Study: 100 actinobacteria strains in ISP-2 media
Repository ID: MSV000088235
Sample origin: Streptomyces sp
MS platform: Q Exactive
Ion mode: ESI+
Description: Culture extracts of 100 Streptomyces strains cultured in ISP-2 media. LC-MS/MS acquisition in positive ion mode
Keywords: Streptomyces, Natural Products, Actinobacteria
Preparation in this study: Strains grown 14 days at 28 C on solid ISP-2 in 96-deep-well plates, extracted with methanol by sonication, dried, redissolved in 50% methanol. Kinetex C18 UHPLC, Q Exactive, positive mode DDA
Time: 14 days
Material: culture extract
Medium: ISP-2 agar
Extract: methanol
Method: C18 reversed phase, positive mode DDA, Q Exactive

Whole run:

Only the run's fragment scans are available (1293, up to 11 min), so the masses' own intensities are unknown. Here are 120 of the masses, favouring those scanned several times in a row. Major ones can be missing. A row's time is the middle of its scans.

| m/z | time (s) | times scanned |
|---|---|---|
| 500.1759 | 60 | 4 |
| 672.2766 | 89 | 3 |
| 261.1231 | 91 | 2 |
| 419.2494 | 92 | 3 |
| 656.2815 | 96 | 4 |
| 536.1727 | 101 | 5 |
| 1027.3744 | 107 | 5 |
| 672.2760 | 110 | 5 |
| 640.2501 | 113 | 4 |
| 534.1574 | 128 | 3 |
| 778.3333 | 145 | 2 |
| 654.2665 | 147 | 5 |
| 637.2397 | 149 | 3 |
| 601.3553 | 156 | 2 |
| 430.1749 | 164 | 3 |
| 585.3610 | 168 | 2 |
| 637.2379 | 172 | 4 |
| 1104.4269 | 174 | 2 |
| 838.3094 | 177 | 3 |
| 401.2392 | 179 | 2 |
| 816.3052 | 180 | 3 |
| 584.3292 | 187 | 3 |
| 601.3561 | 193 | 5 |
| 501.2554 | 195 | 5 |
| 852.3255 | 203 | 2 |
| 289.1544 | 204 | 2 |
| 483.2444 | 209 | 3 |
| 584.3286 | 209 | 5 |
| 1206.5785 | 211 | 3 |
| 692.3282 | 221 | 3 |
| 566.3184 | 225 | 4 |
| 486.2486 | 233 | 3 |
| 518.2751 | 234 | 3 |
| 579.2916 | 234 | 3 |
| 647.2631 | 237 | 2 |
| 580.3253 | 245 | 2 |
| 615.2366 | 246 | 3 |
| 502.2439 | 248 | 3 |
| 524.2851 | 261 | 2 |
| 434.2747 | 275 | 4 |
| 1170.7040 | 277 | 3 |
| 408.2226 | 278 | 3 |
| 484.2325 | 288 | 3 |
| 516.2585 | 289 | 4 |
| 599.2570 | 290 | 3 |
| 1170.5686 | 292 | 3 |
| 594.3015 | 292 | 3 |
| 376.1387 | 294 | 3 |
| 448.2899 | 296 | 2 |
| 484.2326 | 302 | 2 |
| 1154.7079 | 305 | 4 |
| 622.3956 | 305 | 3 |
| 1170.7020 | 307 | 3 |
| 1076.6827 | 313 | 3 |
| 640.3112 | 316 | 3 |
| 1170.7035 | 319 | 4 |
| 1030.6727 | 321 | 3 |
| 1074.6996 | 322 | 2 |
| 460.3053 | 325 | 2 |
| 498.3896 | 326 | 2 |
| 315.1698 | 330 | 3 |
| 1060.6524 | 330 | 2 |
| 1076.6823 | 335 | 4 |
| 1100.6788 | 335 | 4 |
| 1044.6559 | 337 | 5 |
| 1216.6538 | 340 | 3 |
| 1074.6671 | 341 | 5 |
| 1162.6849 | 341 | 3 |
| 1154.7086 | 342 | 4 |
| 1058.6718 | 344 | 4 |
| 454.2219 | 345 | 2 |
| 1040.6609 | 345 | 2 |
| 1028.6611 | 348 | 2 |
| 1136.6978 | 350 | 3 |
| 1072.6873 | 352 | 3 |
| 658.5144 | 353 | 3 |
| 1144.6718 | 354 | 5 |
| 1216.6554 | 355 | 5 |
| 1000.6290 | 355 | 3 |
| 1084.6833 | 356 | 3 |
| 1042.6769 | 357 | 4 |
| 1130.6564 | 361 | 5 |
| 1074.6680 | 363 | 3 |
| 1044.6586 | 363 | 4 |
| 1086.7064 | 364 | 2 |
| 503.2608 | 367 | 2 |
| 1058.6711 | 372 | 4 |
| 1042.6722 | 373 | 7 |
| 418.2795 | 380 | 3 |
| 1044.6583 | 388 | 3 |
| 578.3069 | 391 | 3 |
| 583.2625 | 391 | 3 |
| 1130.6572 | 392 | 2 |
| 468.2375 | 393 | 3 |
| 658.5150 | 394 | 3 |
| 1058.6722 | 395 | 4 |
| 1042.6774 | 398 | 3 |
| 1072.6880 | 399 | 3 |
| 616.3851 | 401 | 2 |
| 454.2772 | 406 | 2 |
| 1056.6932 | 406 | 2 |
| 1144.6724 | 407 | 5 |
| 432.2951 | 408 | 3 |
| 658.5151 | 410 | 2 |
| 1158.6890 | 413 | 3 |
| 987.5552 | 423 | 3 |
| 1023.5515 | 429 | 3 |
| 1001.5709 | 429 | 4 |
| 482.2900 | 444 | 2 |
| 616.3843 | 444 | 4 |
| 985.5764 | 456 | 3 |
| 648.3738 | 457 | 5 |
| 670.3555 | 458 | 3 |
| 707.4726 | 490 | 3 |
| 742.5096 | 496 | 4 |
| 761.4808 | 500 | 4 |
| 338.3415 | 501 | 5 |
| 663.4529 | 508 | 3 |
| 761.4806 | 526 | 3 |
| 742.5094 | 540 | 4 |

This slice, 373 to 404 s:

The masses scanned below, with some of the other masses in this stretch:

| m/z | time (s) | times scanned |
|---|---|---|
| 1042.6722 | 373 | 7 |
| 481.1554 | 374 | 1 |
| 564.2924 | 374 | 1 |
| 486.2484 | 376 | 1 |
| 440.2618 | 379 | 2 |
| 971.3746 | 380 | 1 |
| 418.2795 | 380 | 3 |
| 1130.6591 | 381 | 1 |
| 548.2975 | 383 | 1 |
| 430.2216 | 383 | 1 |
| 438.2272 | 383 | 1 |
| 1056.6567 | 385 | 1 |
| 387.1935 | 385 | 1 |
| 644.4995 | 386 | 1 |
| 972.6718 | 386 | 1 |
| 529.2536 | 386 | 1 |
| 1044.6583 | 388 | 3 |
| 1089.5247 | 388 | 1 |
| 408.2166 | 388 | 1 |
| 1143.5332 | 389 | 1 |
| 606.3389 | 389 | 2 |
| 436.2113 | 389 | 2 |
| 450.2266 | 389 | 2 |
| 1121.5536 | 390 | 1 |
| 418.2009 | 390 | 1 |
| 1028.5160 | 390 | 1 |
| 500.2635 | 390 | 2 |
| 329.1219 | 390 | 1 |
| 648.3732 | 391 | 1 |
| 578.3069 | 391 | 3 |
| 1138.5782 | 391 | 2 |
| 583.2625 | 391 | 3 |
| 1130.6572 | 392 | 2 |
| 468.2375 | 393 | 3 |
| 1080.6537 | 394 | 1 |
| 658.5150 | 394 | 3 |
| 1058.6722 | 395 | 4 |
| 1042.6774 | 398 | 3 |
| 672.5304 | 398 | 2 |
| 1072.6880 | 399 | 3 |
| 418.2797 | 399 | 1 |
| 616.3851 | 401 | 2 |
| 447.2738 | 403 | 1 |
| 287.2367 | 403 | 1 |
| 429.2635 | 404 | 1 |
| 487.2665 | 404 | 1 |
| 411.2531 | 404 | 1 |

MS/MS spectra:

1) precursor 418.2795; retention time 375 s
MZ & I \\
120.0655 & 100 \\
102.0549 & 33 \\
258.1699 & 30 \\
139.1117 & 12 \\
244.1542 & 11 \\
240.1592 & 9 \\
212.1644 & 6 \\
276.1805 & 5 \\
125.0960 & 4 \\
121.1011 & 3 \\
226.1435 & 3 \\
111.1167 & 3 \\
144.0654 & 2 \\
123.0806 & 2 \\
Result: Ion C21H40NO7+, likely [M+H]+ of C21H39NO7; structure open. Estimated probability 0.98. Class: Carboxylic acids and derivatives.
Fragment ions:
- 276.1805: C13H26NO5+
- 258.1699: C13H24NO4+
- 244.1542: C12H22NO4+
- 240.1592: C13H22NO3+
- 212.1644: C12H22NO2+
- 139.1117: C9H15O+
- 120.0655: C4H10NO3+
- 102.0549: C4H8NO2+

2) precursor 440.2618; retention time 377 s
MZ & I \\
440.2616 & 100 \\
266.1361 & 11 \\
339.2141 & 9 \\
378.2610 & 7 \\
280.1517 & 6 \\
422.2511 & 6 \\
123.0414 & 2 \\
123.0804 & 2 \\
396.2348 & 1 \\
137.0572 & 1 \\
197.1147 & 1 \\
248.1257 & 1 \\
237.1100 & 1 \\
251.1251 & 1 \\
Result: Comes out with scan 1, and the two masses fit one molecule, C21H39NO7, as [M+H]+ there and [M+Na]+ here. So this ion is probably C21H39NNaO7+.
Fragment ions:
- 440.2616: precursor
- 422.2511: C21H37NNaO6+ loss of H2O
- 396.2348: C19H35NNaO6+ loss of C2H4O
- 378.2610: C20H37NNaO4+ loss of CH2O3
- 339.2141: C17H32NaO5+
- 280.1517: C13H23NNaO4+
- 266.1361: C12H21NNaO4+
- 251.1251: C12H20NaO4+
- 248.1257: C12H19NNaO3+
- 237.1100: C11H18NaO4+
- 197.1147: C9H18NaO3+
- 137.0572: C6H10NaO2+
- 123.0804: C8H11O+
- 123.0414: C5H8NaO2+

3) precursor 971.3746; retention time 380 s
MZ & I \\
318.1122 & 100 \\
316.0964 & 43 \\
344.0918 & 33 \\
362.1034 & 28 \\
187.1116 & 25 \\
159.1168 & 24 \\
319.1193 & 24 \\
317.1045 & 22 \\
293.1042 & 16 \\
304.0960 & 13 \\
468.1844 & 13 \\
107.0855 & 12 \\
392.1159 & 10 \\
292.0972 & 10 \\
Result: Fragments with one fitting formula: 159.1168 C12H15+, 107.0855 C8H11+. Formula: undetermined. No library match.

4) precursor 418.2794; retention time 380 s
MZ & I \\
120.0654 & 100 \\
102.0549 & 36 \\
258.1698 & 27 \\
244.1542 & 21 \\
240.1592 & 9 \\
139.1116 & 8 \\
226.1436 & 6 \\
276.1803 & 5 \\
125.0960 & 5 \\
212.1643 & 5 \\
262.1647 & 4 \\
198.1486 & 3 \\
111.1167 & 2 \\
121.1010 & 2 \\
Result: Ion C21H40NO7+, likely [M+H]+ of C21H39NO7; structure open. Estimated probability 0.98. Class: Carboxylic acids and derivatives.
Fragment ions:
- 276.1803: C13H26NO5+
- 262.1647: C12H24NO5+
- 258.1698: C13H24NO4+
- 244.1542: C12H22NO4+
- 240.1592: C13H22NO3+
- 226.1436: C12H20NO3+
- 212.1643: C12H22NO2+
- 139.1116: C9H15O+
- 125.0960: C8H13O+
- 120.0654: C4H10NO3+
- 102.0549: C4H8NO2+

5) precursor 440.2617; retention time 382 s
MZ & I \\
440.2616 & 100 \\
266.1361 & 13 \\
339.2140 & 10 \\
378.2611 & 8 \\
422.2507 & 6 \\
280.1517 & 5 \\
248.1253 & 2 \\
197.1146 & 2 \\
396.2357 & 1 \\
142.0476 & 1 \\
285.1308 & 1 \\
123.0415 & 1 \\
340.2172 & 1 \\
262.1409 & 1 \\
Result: Comes out with scan 1, and the two masses fit one molecule, C21H39NO7, as [M+H]+ there and [M+Na]+ here. The ion is then C21H39NNaO7+.
Fragment ions:
- 440.2616: precursor
- 422.2507: C21H37NNaO6+ loss of H2O
- 396.2357: C19H35NNaO6+ loss of C2H4O
- 378.2611: C20H37NNaO4+ loss of CH2O3
- 339.2140: C17H32NaO5+
- 285.1308: C12H22NaO6+
- 280.1517: C13H23NNaO4+
- 266.1361: C12H21NNaO4+
- 262.1409: C13H21NNaO3+
- 248.1253: C12H19NNaO3+
- 197.1146: C9H18NaO3+
- 142.0476: C4H9NNaO3+
- 123.0415: C5H8NaO2+

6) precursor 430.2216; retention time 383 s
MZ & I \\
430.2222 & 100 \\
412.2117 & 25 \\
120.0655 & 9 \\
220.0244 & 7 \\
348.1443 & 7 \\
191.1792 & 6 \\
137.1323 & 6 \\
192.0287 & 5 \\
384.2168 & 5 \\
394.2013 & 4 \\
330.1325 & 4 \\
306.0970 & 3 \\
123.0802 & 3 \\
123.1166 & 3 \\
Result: Ion C24H32NO6+, likely [M+H]+ of C24H31NO6; structure open. Estimated probability 0.88.
Fragment ions:
- 430.2222: precursor
- 412.2117: C24H30NO5+ loss of H2O
- 394.2013: C24H28NO4+ loss of 2 H2O
- 384.2168: C23H30NO4+ loss of CH2O2
- 348.1443: C18H22NO6+ loss of C6H10
- 330.1325: C18H20NO5+
- 306.0970: C15H16NO6+
- 220.0244: C10H6NO5+
- 192.0287: C9H6NO4+
- 191.1792: C14H23+
- 137.1323: C10H17+
- 123.1166: C9H15+
- 123.0802: C8H11O+
- 120.0655: C4H10NO3+

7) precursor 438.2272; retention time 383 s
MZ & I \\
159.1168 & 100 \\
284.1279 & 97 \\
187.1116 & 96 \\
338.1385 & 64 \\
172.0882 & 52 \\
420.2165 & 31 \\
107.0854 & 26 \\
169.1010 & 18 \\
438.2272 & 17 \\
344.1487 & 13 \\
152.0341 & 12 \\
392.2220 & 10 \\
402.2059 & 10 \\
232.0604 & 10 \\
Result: The ion is C26H32NO5+. Estimated probability 0.99.
Fragment ions:
- 438.2272: precursor
- 420.2165: C26H30NO4+ loss of H2O
- 402.2059: C26H28NO3+ loss of 2 H2O
- 392.2220: C25H30NO3+ loss of CH2O2
- 344.1487: C19H22NO5+ loss of C7H10
- 338.1385: C20H20NO4+
- 284.1279: C17H18NO3+
- 232.0604: C12H10NO4+
- 187.1116: C13H15O+
- 172.0882: C12H12O+•
- 169.1010: C13H13+
- 159.1168: C12H15+
- 152.0341: C7H6NO3+
- 107.0854: C8H11+

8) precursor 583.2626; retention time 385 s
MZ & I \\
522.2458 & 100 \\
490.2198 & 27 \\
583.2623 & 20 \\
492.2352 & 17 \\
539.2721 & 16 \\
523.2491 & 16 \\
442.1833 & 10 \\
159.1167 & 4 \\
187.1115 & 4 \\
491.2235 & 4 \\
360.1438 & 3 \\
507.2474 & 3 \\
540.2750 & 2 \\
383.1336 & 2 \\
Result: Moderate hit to Geldanamycin, COc1c(O)cc2c(O)c1C=C(C)CC(OC)C(O)C(C)C=C(C)C(OC(N)=O)C(OC)C=CC=C(C)C(=O)N2; C29H40N2O9 as [M+Na]+. The formula is firmer than the structure.
Fragment ions:
- 583.2623: precursor
- 539.2721: C28H40N2NaO7+ loss of CO2
- 522.2458: C28H37NNaO7+ loss of CH3NO2
- 492.2352: C27H35NNaO6+ loss of C2H5NO3
- 490.2198: C27H33NNaO6+ loss of C2H7NO3
- 442.1833: C22H29NNaO7+
- 383.1336: C18H23O9+
- 360.1438: C19H22NO6+
- 187.1115: C13H15O+
- 159.1167: C12H15+

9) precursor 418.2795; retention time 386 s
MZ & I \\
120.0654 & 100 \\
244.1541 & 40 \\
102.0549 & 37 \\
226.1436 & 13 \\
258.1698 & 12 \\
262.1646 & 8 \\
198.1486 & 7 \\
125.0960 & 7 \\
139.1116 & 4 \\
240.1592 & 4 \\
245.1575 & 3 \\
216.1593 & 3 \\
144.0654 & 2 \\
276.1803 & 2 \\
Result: Ion C21H40NO7+, likely [M+H]+ of C21H39NO7; structure open. Estimated probability 0.98. Class: Carboxylic acids and derivatives.
Fragment ions:
- 262.1646: C12H24NO5+
- 258.1698: C13H24NO4+
- 244.1541: C12H22NO4+
- 240.1592: C13H22NO3+
- 226.1436: C12H20NO3+
- 198.1486: C11H20NO2+
- 139.1116: C9H15O+
- 125.0960: C8H13O+
- 120.0654: C4H10NO3+
- 102.0549: C4H8NO2+

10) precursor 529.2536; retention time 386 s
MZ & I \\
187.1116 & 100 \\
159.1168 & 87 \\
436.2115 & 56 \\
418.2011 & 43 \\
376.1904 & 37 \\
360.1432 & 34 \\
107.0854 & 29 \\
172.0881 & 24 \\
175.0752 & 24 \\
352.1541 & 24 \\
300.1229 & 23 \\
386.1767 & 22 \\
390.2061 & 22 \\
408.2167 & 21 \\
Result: Ion C28H37N2O8+, likely [M+H]+ of C28H36N2O8; structure open. Estimated probability 0.86.
Fragment ions:
- 436.2115: C26H30NO5+ loss of C2H7NO3
- 418.2011: C26H28NO4+
- 408.2167: C25H30NO4+
- 390.2061: C25H28NO3+
- 376.1904: C24H26NO3+
- 360.1432: C19H22NO6+
- 352.1541: C21H22NO4+
- 300.1229: C17H18NO4+
- 187.1116: C13H15O+
- 175.0752: C11H11O2+
- 172.0881: C12H12O+•
- 159.1168: C12H15+
- 107.0854: C8H11+

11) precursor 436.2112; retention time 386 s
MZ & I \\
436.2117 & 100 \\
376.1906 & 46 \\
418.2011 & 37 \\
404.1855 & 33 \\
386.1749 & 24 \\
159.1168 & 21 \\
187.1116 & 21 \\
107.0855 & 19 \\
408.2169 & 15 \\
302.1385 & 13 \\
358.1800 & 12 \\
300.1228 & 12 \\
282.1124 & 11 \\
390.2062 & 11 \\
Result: The ion is C26H30NO5+. Estimated probability 1.00.
Fragment ions:
- 436.2117: precursor
- 418.2011: C26H28NO4+ loss of H2O
- 408.2169: C25H30NO4+ loss of CO
- 404.1855: C25H26NO4+ loss of CH4O
- 390.2062: C25H28NO3+ loss of CH2O2
- 386.1749: C25H24NO3+
- 376.1906: C24H26NO3+ loss of C2H4O2
- 358.1800: C24H24NO2+ loss of C2H6O3
- 302.1385: C17H20NO4+
- 300.1228: C17H18NO4+
- 282.1124: C17H16NO3+
- 187.1116: C13H15O+
- 159.1168: C12H15+
- 107.0855: C8H11+

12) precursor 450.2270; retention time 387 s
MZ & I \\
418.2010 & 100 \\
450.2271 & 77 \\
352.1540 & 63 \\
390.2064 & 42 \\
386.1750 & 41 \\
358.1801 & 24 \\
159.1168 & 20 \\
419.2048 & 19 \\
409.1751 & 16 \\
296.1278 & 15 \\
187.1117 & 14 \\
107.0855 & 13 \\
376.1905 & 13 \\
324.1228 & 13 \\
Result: Tentative composition C27H32NO5+. Estimated probability 0.79.
Fragment ions:
- 450.2271: precursor
- 418.2010: C26H28NO4+ loss of CH4O
- 390.2064: C25H28NO3+ loss of C2H4O2
- 386.1750: C25H24NO3+
- 376.1905: C24H26NO3+ loss of C3H6O2
- 358.1801: C24H24NO2+ loss of C3H8O3
- 352.1540: C21H22NO4+ loss of C6H10O
- 324.1228: C19H18NO4+
- 296.1278: C18H18NO3+
- 187.1117: C13H15O+
- 159.1168: C12H15+
- 107.0855: C8H11+

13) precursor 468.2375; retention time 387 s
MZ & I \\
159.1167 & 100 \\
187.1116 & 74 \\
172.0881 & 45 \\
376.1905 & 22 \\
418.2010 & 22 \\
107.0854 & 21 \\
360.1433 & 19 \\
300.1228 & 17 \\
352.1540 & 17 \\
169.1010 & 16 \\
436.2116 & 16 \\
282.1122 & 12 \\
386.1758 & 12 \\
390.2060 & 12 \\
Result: The ion is C27H34NO6+. Estimated probability 0.99.
Chance of each structure for C27H37NO8 [M+H-2H2O]+:
- COC1CCC=C(C)C(=O)NC2=CC(=O)C(=O)C(=C2O)C2OC(C(C)C=C(C)C1O)C(OC)CC2C: 0.15
- not listed: 0.85
Fragment ions:
- 436.2116: C26H30NO5+ loss of CH4O
- 418.2010: C26H28NO4+
- 390.2060: C25H28NO3+ loss of C2H6O3
- 386.1758: C25H24NO3+
- 376.1905: C24H26NO3+ loss of C3H8O3
- 360.1433: C19H22NO6+
- 352.1540: C21H22NO4+
- 300.1228: C17H18NO4+
- 282.1122: C17H16NO3+
- 187.1116: C13H15O+
- 172.0881: C12H12O+•
- 169.1010: C13H13+
- 159.1167: C12H15+
- 107.0854: C8H11+

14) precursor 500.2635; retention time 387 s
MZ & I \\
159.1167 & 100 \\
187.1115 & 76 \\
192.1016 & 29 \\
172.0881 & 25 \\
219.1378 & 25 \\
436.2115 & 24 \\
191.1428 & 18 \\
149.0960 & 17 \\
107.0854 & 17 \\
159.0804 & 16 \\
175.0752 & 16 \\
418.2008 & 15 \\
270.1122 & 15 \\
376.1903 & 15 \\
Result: The ion is C28H38NO7+. Estimated probability 0.97.
Fragment ions:
- 436.2115: C26H30NO5+
- 418.2008: C26H28NO4+
- 270.1122: C16H16NO3+
- 219.1378: C14H19O2+
- 192.1016: C11H14NO2+
- 191.1428: C13H19O+
- 187.1115: C13H15O+
- 175.0752: C11H11O2+
- 172.0881: C12H12O+•
- 159.1167: C12H15+
- 159.0804: C11H11O+
- 149.0960: C10H13O+
- 107.0854: C8H11+

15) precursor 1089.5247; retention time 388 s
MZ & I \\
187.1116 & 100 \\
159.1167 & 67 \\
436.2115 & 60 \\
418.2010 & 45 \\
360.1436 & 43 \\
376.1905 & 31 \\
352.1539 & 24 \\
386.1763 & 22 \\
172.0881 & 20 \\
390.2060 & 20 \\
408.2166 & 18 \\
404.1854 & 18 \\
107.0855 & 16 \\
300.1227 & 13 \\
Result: Fragments with one fitting formula: 159.1167 C12H15+, 107.0855 C8H11+. Formula: undetermined. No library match.

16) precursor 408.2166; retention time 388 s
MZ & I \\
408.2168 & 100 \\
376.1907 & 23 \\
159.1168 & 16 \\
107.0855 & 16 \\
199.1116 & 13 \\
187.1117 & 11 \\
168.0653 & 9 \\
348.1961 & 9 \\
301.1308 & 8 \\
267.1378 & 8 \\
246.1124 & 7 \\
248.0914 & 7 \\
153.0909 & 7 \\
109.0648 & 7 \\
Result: The ion is C25H30NO4+. Estimated probability 1.00.
Fragment ions:
- 408.2168: precursor
- 376.1907: C24H26NO3+ loss of CH4O
- 348.1961: C23H26NO2+ loss of C2H4O2
- 301.1308: C17H19NO4+•
- 267.1378: C18H19O2+
- 248.0914: C13H14NO4+
- 246.1124: C14H16NO3+
- 199.1116: C14H15O+
- 187.1117: C13H15O+
- 168.0653: C8H10NO3+
- 159.1168: C12H15+
- 153.0909: C9H13O2+
- 109.0648: C7H9O+
- 107.0855: C8H11+

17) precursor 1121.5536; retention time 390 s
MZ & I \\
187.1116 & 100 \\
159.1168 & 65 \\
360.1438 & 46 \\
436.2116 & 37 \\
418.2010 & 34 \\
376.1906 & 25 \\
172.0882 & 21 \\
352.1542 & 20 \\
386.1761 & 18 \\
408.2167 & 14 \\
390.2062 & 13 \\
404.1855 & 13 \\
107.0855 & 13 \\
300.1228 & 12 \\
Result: Ion C58H81N4O18+, likely [2M+H]+ of C29H40N2O9; structure open. Another ion of the same compound would help confirm this. Estimated probability 0.77.
Fragment ions:
- 436.2116: C26H30NO5+
- 418.2010: C26H28NO4+
- 408.2167: C25H30NO4+
- 404.1855: C25H26NO4+
- 390.2062: C25H28NO3+
- 386.1761: C13H28N3O10+
- 376.1906: C24H26NO3+
- 360.1438: C19H22NO6+
- 352.1542: C21H22NO4+
- 300.1228: C17H18NO4+
- 187.1116: C13H15O+
- 172.0882: C12H12O+•
- 159.1168: C12H15+
- 107.0855: C8H11+

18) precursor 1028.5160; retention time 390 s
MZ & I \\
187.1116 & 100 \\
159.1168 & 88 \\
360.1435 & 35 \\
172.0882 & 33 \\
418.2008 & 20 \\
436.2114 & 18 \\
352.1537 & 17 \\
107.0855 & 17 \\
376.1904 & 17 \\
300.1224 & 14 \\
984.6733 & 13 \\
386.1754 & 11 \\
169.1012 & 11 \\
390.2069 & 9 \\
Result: Fragments with one fitting formula: 169.1012 C13H13+, 159.1168 C12H15+, 107.0855 C8H11+. Formula: undetermined. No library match.

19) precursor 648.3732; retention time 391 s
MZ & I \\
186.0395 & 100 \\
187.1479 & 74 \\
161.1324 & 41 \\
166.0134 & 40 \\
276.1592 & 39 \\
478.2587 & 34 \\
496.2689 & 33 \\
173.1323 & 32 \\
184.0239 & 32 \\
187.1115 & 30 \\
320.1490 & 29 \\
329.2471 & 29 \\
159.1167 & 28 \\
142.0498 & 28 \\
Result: Ion C35H54NO10+, likely [M+H]+ of C35H53NO10; structure open. Estimated probability 0.79.
Fragment ions:
- 329.2471: C22H33O2+
- 320.1490: C17H22NO5+
- 276.1592: C16H22NO3+
- 187.1479: C14H19+
- 187.1115: C13H15O+
- 186.0395: C7H8NO5+
- 184.0239: C7H6NO5+
- 173.1323: C13H17+
- 166.0134: C7H4NO4+
- 161.1324: C12H17+
- 159.1167: C12H15+
- 142.0498: C6H8NO3+

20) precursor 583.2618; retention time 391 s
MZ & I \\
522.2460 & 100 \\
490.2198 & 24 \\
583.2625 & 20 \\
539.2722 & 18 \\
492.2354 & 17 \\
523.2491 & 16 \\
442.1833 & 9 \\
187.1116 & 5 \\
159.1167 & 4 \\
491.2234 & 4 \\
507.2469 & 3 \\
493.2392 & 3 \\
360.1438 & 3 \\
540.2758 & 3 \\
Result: C29H40N2O9, [M+Na]+: Geldanamycin or an isomer (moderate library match). COc1c(O)cc2c(O)c1C=C(C)CC(OC)C(O)C(C)C=C(C)C(OC(N)=O)C(OC)C=CC=C(C)C(=O)N2.
Fragment ions:
- 583.2625: precursor
- 539.2722: C28H40N2NaO7+ loss of CO2
- 522.2460: C28H37NNaO7+ loss of CH3NO2
- 492.2354: C27H35NNaO6+ loss of C2H5NO3
- 490.2198: C27H33NNaO6+ loss of C2H7NO3
- 442.1833: C22H29NNaO7+
- 360.1438: C19H22NO6+
- 187.1116: C13H15O+
- 159.1167: C12H15+

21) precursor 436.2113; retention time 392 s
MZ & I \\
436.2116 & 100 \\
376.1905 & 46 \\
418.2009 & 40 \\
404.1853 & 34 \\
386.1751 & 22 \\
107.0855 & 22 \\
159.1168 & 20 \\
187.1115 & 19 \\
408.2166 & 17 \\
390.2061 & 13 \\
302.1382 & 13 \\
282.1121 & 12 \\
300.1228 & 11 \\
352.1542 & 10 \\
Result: The ion is C26H30NO5+. Estimated probability 1.00.
Fragment ions:
- 436.2116: precursor
- 418.2009: C26H28NO4+ loss of H2O
- 408.2166: C25H30NO4+ loss of CO
- 404.1853: C25H26NO4+ loss of CH4O
- 390.2061: C25H28NO3+ loss of CH2O2
- 386.1751: C25H24NO3+
- 376.1905: C24H26NO3+ loss of C2H4O2
- 352.1542: C21H22NO4+ loss of C5H8O
- 302.1382: C17H20NO4+
- 300.1228: C17H18NO4+
- 282.1121: C17H16NO3+
- 187.1115: C13H15O+
- 159.1168: C12H15+
- 107.0855: C8H11+

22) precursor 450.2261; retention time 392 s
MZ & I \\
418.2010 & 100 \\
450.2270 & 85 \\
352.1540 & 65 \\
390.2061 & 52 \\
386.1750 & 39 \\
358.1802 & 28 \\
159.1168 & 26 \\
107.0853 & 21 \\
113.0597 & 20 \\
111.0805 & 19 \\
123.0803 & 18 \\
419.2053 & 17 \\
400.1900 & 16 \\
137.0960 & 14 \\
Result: Tentative composition C27H32NO5+. Estimated probability 0.79.
Fragment ions:
- 450.2270: precursor
- 418.2010: C26H28NO4+ loss of CH4O
- 400.1900: C26H26NO3+
- 390.2061: C25H28NO3+ loss of C2H4O2
- 386.1750: C25H24NO3+
- 358.1802: C24H24NO2+ loss of C3H8O3
- 352.1540: C21H22NO4+ loss of C6H10O
- 159.1168: C12H15+
- 137.0960: C9H13O+
- 123.0803: C8H11O+
- 113.0597: C6H9O2+
- 111.0805: C7H11O+
- 107.0853: C8H11+

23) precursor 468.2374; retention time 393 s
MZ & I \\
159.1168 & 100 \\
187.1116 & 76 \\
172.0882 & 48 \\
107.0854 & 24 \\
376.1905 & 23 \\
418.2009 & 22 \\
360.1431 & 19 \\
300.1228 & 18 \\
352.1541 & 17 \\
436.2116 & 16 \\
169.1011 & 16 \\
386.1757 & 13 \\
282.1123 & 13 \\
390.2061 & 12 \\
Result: The ion is C27H34NO6+. Estimated probability 0.99.
Chance of each structure for C27H37NO8 [M+H-2H2O]+:
- COC1CCC=C(C)C(=O)NC2=CC(=O)C(=O)C(=C2O)C2OC(C(C)C=C(C)C1O)C(OC)CC2C: 0.15
- not listed: 0.85
Fragment ions:
- 436.2116: C26H30NO5+ loss of CH4O
- 418.2009: C26H28NO4+
- 390.2061: C25H28NO3+ loss of C2H6O3
- 386.1757: C25H24NO3+
- 376.1905: C24H26NO3+ loss of C3H8O3
- 360.1431: C19H22NO6+
- 352.1541: C21H22NO4+
- 300.1228: C17H18NO4+
- 282.1123: C17H16NO3+
- 187.1116: C13H15O+
- 172.0882: C12H12O+•
- 169.1011: C13H13+
- 159.1168: C12H15+
- 107.0854: C8H11+

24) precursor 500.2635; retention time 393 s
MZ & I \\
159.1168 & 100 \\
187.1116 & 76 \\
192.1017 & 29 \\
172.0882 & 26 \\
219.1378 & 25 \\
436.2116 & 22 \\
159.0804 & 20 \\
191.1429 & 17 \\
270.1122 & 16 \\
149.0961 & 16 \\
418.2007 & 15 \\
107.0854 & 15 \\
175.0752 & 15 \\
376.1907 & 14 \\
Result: The ion is C28H38NO7+. Estimated probability 0.97.
Fragment ions:
- 436.2116: C26H30NO5+
- 418.2007: C26H28NO4+
- 270.1122: C16H16NO3+
- 219.1378: C14H19O2+
- 192.1017: C11H14NO2+
- 191.1429: C13H19O+
- 187.1116: C13H15O+
- 175.0752: C11H11O2+
- 172.0882: C12H12O+•
- 159.1168: C12H15+
- 159.0804: C11H11O+
- 149.0961: C10H13O+
- 107.0854: C8H11+

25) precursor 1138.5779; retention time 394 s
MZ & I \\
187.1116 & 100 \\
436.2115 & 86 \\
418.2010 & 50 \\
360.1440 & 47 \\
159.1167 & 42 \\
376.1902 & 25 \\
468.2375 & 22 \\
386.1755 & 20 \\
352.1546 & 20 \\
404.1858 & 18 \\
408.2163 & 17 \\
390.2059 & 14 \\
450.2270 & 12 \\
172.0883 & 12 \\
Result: Elutes with scan 17, and together they fit one molecule, C29H40N2O9, as [2M+H]+ there and [2M+NH4]+ here. The ion is then C58H84N5O18+.
Fragment ions:
- 450.2270: C27H32NO5+
- 408.2163: C25H30NO4+
- 390.2059: C25H28NO3+
- 376.1902: C24H26NO3+
- 360.1440: C19H22NO6+
- 187.1116: C13H15O+
- 172.0883: C12H12O+•
- 159.1167: C12H15+

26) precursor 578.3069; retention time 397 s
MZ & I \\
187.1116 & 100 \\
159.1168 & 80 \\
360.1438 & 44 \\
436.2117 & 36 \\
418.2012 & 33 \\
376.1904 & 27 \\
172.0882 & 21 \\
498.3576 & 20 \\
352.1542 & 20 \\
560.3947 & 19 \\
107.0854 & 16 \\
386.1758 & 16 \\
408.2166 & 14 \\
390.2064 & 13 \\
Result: Appears at about the same time as scan 8, and together they fit one molecule, C29H40N2O9, as [M+Na]+ there and [M+NH4]+ here. The ion is then C29H44N3O9+.
Chance of each structure for C29H40N2O9 [M+NH4]+:
- Geldanamycin, COC1=C2CC(C)CC(OC)C(O)C(C)C=C(C)C(OC(N)=O)C(OC)C=CC=C(C)C(=O)NC(=CC1=O)C2=O: 0.24
- Herbimycin C, COC1C=CC=C(C)C(=O)NC2=CC(=O)C=C(C2=O)C(OC)C(C)CC(OC)C(O)C(C)C=C(C)C1OC(N)=O: 0.06
- not listed: 0.70
Fragment ions:
- 436.2117: C26H30NO5+
- 418.2012: C26H28NO4+
- 360.1438: C19H22NO6+
- 187.1116: C13H15O+
- 172.0882: C12H12O+•
- 159.1168: C12H15+
- 107.0854: C8H11+

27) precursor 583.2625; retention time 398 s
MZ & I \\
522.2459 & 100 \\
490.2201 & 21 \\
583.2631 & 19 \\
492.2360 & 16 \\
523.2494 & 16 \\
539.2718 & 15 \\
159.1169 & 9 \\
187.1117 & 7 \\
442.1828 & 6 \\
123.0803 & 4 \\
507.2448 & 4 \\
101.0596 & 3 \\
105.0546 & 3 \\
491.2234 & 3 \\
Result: [M+Na]+ of C29H40N2O9. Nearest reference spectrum Geldanamycin, COc1c(O)cc2c(O)c1C=C(C)CC(OC)C(O)C(C)C=C(C)C(OC(N)=O)C(OC)C=CC=C(C)C(=O)N2; the fit is partial, so an isomer is as likely.
Fragment ions:
- 583.2631: precursor
- 539.2718: C28H40N2NaO7+ loss of CO2
- 522.2459: C28H37NNaO7+ loss of CH3NO2
- 507.2448: C27H36N2NaO6+ loss of C2H4O3
- 492.2360: C27H35NNaO6+ loss of C2H5NO3
- 490.2201: C27H33NNaO6+ loss of C2H7NO3
- 442.1828: C22H29NNaO7+
- 187.1117: C13H15O+
- 159.1169: C12H15+
- 123.0803: C8H11O+

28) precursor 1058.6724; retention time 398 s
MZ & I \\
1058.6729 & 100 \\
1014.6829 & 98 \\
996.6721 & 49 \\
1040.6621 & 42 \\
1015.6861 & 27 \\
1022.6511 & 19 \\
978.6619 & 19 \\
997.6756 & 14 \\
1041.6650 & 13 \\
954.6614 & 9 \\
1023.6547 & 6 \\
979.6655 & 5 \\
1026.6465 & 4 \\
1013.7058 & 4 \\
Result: [M+H]+ of C54H95N3O17; probably Niphithricin A, Copiamycin, CNC(=N)NCCCC=CCCCC(C)CC(C)C1OC(=O)C=CC(C)C(O)CC(O)C(C)C(O)CCC(C)C(O)CC2(O)OC(CC(OC(=O)CC(=O)O)CC(O)CC(O)C(C)C(O)C=CC1C)CC(O)C2O or a near isomer. Estimated probability 0.77. Class: Macrolides and analogues.
Chance of each structure for C54H95N3O17 [M+H]+:
- Niphithricin A, Copiamycin, CNC(=N)NCCCC=CCCCC(C)CC(C)C1OC(=O)C=CC(C)C(O)CC(O)C(C)C(O)CCC(C)C(O)CC2(O)OC(CC(OC(=O)CC(=O)O)CC(O)CC(O)C(C)C(O)C=CC1C)CC(O)C2O: 0.36
- not listed: 0.64
Fragment ions:
- 1058.6729: precursor
- 1040.6621: C54H94N3O16+ loss of H2O
- 1022.6511: C54H92N3O15+ loss of 2 H2O
- 1014.6829: C53H96N3O15+ loss of CO2
- 996.6721: C53H94N3O14+ loss of CH2O3
- 978.6619: C53H92N3O13+ loss of CH4O4
- 954.6614: C51H92N3O13+

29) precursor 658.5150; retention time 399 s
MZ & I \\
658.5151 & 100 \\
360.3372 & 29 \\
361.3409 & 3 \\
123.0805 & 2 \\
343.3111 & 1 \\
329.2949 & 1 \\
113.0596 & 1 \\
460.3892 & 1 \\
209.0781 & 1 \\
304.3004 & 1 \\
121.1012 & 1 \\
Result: Tentative composition C39H68N3O5+. Estimated probability 0.51.
Fragment ions:
- 658.5151: precursor
- 360.3372: C23H42N3+
- 343.3111: C23H39N2+
- 329.2949: C22H37N2+
- 123.0805: C8H11O+

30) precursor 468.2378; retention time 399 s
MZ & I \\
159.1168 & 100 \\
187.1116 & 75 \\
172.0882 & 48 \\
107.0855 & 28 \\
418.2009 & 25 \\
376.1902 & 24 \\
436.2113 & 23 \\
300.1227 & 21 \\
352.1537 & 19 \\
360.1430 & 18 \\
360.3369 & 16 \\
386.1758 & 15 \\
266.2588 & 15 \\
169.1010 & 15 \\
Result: The ion is C27H34NO6+. Estimated probability 0.99.
Chance of each structure for C27H37NO8 [M+H-2H2O]+:
- COC1CCC=C(C)C(=O)NC2=CC(=O)C(=O)C(=C2O)C2OC(C(C)C=C(C)C1O)C(OC)CC2C: 0.15
- not listed: 0.85
Fragment ions:
- 436.2113: C26H30NO5+ loss of CH4O
- 418.2009: C26H28NO4+
- 386.1758: C25H24NO3+
- 376.1902: C24H26NO3+ loss of C3H8O3
- 360.1430: C19H22NO6+
- 352.1537: C21H22NO4+
- 300.1227: C17H18NO4+
- 187.1116: C13H15O+
- 172.0882: C12H12O+•
- 169.1010: C13H13+
- 159.1168: C12H15+
- 107.0855: C8H11+

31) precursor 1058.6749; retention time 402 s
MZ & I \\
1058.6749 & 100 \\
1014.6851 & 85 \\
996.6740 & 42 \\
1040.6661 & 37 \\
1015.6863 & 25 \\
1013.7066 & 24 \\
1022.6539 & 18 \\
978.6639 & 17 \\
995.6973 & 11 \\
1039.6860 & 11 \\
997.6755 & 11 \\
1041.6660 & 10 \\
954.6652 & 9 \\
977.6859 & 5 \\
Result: [M+H]+ of C54H95N3O17; probably Niphithricin A, Copiamycin, CNC(=N)NCCCC=CCCCC(C)CC(C)C1OC(=O)C=CC(C)C(O)CC(O)C(C)C(O)CCC(C)C(O)CC2(O)OC(CC(OC(=O)CC(=O)O)CC(O)CC(O)C(C)C(O)C=CC1C)CC(O)C2O or a near isomer. Estimated probability 0.74.
Chance of each structure for C54H95N3O17 [M+H]+:
- Niphithricin A, Copiamycin, CNC(=N)NCCCC=CCCCC(C)CC(C)C1OC(=O)C=CC(C)C(O)CC(O)C(C)C(O)CCC(C)C(O)CC2(O)OC(CC(OC(=O)CC(=O)O)CC(O)CC(O)C(C)C(O)C=CC1C)CC(O)C2O: 0.35
- not listed: 0.65
Fragment ions:
- 1058.6749: precursor
- 1022.6539: C54H92N3O15+ loss of 2 H2O
- 1014.6851: C53H96N3O15+ loss of CO2
- 996.6740: C53H94N3O14+ loss of CH2O3
- 978.6639: C53H92N3O13+ loss of CH4O4
- 954.6652: C53H94O14+•

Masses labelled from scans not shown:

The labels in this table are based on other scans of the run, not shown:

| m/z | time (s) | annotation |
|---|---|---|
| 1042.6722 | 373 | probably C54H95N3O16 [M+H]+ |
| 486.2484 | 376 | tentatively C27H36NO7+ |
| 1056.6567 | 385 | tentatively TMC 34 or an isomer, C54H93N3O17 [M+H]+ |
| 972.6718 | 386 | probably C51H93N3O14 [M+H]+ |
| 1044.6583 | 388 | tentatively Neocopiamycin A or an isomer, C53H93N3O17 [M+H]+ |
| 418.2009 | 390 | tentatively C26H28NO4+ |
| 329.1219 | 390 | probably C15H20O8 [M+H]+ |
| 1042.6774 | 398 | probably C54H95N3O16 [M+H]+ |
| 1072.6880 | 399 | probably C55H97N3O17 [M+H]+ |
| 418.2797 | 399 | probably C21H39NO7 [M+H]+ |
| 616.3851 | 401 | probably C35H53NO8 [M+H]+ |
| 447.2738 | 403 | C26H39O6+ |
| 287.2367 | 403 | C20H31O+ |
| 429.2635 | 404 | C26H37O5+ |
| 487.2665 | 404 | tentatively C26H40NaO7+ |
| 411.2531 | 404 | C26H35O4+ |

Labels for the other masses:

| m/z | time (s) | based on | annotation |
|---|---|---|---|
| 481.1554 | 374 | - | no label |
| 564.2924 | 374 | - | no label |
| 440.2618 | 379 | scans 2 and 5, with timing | probably [M+Na]+ of the molecule that gives 418.2795 (C21H39NO7) |
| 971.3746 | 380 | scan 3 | no label |
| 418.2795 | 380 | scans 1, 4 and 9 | probably C21H39NO7 [M+H]+ |
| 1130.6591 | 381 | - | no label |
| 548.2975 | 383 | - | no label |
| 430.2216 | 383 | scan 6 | probably C24H31NO6 [M+H]+ |
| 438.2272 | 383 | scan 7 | C26H32NO5+ |
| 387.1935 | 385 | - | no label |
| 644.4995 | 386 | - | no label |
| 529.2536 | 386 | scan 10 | probably C28H36N2O8 [M+H]+ |
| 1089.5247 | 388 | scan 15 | no label |
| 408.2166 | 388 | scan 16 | C25H30NO4+ |
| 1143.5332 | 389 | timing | probably [2M+Na]+ of the molecule that gives 583.2625 (tentatively Geldanamycin or an isomer) |
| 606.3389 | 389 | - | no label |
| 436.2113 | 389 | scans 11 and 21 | C26H30NO5+ |
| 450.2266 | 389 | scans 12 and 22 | tentatively C27H32NO5+ |
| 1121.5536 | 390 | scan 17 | probably C29H40N2O9 [2M+H]+ |
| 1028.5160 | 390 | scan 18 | no label |
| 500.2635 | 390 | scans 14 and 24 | C28H38NO7+ |
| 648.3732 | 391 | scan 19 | probably C35H53NO10 [M+H]+ |
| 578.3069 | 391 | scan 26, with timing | probably [M+NH4]+ of the molecule that gives 583.2625 (tentatively Geldanamycin or an isomer) |
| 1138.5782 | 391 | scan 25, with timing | probably [2M+NH4]+ of the molecule that gives 1121.5536 (C29H40N2O9) |
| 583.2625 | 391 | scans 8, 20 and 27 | tentatively Geldanamycin or an isomer, C29H40N2O9 [M+Na]+ |
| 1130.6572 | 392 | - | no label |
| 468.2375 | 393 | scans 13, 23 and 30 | C27H34NO6+ |
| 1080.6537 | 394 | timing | probably [M+Na]+ of the molecule that gives 1058.6722 (likely Niphithricin A, Copiamycin or an isomer) |
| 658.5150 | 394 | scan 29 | tentatively C39H68N3O5+ |
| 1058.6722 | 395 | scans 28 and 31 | likely Niphithricin A, Copiamycin or an isomer, C54H95N3O17 [M+H]+ |
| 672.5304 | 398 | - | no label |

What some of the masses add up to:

- At 380 s, 2 masses probably come from one molecule, C21H39NO7: 418.2795 [M+H]+ and 440.2618 [M+Na]+.
- At 390 s, 2 masses probably come from one molecule, C29H40N2O9: 1121.5536 [2M+H]+ and 1138.5782 [2M+NH4]+.
- At 391 s, 3 masses probably come from one molecule, tentatively Geldanamycin or an isomer (C29H40N2O9): 583.2625 [M+Na]+, 578.3069 [M+NH4]+ and 1143.5332 [2M+Na]+.
- At 395 s, 2 masses probably come from one molecule, likely Niphithricin A, Copiamycin or an isomer (C54H95N3O17): 1058.6722 [M+H]+ and 1080.6537 [M+Na]+.